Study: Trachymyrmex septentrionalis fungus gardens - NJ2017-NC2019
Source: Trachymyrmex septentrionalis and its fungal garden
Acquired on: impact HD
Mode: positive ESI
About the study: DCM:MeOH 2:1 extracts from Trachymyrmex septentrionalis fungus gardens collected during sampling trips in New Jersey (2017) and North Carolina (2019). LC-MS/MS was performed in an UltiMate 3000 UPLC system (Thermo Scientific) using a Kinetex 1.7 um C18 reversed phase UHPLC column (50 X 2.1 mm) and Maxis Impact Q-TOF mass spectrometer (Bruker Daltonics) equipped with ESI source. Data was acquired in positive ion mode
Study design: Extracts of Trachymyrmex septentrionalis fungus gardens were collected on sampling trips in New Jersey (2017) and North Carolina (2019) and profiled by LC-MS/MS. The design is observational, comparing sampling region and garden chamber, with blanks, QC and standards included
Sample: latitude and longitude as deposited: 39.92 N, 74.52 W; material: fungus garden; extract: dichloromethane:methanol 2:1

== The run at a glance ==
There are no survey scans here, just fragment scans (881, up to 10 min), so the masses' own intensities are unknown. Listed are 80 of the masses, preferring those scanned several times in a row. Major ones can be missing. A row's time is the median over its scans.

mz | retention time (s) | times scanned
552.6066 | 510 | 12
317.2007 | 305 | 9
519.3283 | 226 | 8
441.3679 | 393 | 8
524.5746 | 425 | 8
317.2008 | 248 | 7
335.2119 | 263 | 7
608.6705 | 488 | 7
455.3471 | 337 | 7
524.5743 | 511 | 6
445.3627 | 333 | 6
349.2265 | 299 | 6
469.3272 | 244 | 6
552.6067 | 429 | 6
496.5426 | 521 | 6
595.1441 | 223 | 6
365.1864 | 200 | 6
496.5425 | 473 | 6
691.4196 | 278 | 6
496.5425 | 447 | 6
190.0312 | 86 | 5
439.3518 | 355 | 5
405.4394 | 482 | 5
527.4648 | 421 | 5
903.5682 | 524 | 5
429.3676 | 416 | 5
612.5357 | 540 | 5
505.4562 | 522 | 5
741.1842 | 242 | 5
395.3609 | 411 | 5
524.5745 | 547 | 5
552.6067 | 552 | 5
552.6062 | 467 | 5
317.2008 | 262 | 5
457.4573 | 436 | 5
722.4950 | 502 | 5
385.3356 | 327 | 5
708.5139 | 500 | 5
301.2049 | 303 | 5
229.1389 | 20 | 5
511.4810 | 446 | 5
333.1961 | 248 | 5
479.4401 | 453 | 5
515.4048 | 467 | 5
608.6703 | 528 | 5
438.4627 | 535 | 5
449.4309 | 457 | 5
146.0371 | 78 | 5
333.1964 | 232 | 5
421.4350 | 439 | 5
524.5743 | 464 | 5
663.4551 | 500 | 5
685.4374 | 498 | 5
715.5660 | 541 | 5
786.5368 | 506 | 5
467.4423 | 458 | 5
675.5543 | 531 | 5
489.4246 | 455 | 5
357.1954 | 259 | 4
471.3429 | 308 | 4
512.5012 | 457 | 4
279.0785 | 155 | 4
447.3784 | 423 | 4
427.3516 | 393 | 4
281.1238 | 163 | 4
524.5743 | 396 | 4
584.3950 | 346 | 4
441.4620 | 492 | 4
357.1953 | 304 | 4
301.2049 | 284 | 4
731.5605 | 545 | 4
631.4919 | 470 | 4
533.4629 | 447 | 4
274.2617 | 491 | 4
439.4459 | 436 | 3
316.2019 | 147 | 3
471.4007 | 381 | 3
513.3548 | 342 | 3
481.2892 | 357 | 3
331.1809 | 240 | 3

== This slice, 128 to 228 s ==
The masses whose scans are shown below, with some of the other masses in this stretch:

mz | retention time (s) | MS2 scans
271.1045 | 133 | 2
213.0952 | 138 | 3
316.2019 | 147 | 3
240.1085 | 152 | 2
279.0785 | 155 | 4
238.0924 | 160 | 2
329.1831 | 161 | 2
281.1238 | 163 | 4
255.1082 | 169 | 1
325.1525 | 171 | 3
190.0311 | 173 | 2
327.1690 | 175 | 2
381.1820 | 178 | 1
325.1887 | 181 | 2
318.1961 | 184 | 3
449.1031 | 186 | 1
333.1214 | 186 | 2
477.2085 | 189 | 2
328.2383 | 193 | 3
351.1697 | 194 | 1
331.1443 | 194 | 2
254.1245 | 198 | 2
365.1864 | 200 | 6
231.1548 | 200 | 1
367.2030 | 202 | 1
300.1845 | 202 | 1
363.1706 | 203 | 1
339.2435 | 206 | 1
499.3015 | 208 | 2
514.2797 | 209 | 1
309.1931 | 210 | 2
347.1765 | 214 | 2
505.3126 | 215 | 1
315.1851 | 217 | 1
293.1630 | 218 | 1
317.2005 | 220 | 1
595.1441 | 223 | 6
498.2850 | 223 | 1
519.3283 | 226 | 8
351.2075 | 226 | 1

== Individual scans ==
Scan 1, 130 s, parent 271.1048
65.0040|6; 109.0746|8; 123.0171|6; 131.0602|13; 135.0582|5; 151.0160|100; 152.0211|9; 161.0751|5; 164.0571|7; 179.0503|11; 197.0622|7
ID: Low-mass fragments fit 164.0571 C6H6N5O+, 131.0602 C8H7N2+.

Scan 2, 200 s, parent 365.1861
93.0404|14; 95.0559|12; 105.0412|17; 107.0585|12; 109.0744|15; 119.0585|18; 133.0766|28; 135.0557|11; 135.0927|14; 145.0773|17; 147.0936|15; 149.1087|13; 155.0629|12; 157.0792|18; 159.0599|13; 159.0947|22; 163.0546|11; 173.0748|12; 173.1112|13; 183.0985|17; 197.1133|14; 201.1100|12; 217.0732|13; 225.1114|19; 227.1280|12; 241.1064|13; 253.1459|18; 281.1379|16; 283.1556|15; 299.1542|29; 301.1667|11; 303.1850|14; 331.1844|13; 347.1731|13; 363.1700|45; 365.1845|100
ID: Tentative composition C22H25N2O3+. This scan alone may not settle the call.

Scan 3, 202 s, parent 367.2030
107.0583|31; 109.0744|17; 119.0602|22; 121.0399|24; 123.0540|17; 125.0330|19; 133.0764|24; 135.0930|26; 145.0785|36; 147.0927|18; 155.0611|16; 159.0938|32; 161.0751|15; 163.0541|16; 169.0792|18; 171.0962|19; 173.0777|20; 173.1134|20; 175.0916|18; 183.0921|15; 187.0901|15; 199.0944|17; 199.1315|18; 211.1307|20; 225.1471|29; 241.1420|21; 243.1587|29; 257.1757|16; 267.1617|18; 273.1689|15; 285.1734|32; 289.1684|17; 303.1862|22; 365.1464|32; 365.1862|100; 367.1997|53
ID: The ion is C22H27N2O3+. This scan alone may not settle the call.

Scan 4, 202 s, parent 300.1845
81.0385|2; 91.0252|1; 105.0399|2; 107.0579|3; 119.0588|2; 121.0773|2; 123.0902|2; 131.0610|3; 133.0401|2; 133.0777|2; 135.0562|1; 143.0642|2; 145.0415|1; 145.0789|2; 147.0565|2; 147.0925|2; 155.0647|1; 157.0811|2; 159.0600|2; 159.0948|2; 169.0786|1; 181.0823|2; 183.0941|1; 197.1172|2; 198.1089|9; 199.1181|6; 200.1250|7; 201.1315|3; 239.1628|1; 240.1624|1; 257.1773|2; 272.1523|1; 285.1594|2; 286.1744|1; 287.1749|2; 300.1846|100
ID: Precursor loses C2H4 to 272.1523, HNCO to 257.1773, C2H4O2 to 240.1624.

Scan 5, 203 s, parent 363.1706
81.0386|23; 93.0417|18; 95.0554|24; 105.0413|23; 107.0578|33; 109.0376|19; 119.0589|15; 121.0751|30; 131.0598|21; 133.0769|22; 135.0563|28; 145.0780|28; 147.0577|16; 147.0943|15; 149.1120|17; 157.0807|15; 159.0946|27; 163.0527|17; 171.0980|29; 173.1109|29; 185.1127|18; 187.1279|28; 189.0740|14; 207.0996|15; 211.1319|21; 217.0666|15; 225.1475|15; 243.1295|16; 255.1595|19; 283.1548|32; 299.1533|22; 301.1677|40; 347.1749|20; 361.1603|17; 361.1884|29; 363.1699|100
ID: Tentative composition C22H23N2O3+.

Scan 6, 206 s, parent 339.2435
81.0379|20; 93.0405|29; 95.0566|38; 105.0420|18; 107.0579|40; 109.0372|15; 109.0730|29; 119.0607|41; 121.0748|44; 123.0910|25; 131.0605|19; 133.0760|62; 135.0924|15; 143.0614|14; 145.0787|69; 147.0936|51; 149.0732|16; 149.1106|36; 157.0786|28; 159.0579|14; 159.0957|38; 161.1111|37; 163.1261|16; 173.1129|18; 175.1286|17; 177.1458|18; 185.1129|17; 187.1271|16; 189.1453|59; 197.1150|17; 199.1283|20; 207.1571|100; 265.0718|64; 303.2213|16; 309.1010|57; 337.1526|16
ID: Precursor loses 2 H2O to 303.2213. Low-mass fragments fit 131.0605 C8H7N2+, 119.0607 C7H7N2+.

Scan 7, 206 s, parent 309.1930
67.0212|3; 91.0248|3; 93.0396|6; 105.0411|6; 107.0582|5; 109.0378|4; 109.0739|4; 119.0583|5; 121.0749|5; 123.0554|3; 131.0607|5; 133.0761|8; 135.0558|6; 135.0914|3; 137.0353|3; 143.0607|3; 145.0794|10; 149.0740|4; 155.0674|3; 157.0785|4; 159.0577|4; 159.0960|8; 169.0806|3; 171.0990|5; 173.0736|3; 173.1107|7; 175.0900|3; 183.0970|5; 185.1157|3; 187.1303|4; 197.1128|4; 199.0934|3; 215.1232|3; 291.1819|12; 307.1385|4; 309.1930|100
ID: Precursor loses H2O to 291.1819. Low-mass fragments fit 143.0607 C9H7N2+, 135.0914 C8H11N2+, 131.0607 C8H7N2+, 123.0554 C6H7N2O+.

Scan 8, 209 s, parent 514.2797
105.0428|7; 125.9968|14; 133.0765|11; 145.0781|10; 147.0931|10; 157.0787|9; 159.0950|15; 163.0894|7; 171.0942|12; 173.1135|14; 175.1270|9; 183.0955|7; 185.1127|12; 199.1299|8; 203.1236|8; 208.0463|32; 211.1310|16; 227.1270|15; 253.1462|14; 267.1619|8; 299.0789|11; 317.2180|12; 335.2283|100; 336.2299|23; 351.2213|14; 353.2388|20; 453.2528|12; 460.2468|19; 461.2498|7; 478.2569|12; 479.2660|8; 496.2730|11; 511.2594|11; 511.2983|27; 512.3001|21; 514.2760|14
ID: Precursor loses 2 H2O to 478.2569, 3 H2O to 460.2468.

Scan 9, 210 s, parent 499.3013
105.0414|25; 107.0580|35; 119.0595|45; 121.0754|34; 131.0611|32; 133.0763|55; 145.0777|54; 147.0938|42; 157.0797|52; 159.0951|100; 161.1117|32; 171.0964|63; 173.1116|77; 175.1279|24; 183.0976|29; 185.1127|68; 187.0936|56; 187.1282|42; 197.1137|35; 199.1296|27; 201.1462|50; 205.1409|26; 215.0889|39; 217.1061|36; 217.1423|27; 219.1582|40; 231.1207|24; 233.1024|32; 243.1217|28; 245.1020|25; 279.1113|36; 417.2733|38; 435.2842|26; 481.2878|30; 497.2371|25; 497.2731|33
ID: Precursor loses CH2O2 + H2O to 435.2842.

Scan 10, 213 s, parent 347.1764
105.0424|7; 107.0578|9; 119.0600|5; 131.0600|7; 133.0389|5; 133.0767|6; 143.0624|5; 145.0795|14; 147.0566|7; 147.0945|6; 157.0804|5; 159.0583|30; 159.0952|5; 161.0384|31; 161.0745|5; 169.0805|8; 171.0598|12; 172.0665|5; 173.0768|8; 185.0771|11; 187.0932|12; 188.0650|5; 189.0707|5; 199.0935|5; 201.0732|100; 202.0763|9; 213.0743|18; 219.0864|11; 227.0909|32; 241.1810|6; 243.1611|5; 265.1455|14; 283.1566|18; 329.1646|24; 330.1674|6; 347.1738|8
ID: Tentative composition C22H23N2O2+. This ion alone may not settle the call. Some main peaks are unassigned, so the spectrum may be mixed.

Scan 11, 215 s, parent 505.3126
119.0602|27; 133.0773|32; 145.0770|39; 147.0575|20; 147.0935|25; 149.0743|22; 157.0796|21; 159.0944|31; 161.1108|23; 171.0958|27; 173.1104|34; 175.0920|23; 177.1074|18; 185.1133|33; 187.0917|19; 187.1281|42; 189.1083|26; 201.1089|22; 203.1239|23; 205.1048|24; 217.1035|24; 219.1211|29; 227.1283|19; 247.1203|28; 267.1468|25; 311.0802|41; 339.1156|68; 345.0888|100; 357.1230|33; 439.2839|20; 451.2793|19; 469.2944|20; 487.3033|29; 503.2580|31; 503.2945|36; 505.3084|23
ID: Precursor loses 3 H2O to 451.2793. Low-mass fragments fit 119.0602 C7H7N2+.

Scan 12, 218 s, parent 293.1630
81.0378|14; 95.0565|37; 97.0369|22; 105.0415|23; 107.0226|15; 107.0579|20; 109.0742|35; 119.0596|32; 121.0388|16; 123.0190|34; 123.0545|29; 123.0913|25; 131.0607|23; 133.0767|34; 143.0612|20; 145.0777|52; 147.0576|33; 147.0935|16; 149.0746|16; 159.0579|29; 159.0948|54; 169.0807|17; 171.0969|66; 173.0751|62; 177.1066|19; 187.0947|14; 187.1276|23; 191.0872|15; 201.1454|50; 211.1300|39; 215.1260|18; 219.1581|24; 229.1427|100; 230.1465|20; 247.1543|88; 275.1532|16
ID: Low-mass fragments fit 131.0607 C8H7N2+, 123.0913 C7H11N2+.

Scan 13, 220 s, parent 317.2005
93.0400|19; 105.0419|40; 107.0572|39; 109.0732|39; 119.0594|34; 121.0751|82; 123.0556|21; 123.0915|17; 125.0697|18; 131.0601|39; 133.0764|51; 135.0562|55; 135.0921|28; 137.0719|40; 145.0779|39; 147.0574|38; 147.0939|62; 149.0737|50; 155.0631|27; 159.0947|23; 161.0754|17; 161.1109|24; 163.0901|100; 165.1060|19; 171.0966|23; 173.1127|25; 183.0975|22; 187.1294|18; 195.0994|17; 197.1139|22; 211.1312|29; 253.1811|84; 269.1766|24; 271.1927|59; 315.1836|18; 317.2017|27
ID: Low-mass fragments fit 135.0921 C8H11N2+, 131.0601 C8H7N2+, 123.0915 C7H11N2+.

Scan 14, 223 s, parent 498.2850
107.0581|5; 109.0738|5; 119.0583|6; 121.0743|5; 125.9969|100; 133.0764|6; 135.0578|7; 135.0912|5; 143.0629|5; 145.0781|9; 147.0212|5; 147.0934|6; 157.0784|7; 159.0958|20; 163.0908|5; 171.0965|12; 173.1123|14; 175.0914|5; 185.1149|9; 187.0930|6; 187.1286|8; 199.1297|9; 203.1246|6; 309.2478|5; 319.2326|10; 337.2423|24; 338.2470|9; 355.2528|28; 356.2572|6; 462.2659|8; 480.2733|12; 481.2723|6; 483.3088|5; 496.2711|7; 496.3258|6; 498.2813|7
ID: Precursor loses H2O to 480.2733.

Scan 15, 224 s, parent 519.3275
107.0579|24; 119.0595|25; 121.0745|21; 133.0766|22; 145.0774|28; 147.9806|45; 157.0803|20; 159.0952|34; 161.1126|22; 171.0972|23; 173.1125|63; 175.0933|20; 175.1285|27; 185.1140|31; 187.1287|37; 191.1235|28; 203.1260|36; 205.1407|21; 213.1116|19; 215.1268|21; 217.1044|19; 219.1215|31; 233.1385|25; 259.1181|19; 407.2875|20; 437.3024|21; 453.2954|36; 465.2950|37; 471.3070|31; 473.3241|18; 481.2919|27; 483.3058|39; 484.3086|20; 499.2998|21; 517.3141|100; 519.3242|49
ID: Precursor loses 2 H2O to 483.3058, 3 H2O to 465.2950.

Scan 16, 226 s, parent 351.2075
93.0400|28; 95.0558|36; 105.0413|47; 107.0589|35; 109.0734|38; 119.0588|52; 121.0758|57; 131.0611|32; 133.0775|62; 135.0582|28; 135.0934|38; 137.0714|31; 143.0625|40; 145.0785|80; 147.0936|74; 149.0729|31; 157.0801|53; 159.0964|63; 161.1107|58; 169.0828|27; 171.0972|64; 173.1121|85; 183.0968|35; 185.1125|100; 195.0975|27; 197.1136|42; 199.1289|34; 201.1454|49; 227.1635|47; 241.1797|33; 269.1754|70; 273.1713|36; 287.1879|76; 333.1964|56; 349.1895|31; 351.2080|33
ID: Precursor loses H2O to 333.1964. Low-mass fragments fit 137.0714 C7H9N2O+, 121.0758 C7H9N2+.

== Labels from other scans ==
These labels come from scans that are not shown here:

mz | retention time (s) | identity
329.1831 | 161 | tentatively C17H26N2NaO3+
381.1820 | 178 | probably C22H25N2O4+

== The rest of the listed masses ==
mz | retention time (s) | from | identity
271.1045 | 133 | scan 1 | no label
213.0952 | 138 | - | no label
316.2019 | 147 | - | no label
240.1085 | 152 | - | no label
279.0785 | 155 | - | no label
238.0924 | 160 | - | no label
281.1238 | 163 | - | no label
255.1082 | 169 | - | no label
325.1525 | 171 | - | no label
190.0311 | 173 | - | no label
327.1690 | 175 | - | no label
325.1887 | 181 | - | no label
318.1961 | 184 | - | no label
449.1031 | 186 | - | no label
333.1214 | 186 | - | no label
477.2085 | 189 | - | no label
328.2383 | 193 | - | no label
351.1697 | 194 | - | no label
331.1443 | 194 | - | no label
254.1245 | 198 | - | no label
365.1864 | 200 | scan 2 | tentatively C22H25N2O3+
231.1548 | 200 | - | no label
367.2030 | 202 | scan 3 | probably C22H27N2O3+
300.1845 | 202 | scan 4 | no label
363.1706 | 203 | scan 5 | tentatively C22H23N2O3+
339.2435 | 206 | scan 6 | no label
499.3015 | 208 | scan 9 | no label
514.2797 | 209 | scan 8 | no label
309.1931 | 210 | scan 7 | no label
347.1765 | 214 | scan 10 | tentatively C22H23N2O2+ (the spectrum may be mixed)
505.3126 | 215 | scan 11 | no label
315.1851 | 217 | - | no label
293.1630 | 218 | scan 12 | no label
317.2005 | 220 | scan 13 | no label
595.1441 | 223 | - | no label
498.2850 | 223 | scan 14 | no label
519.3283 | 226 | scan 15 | no label
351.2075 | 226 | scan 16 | no label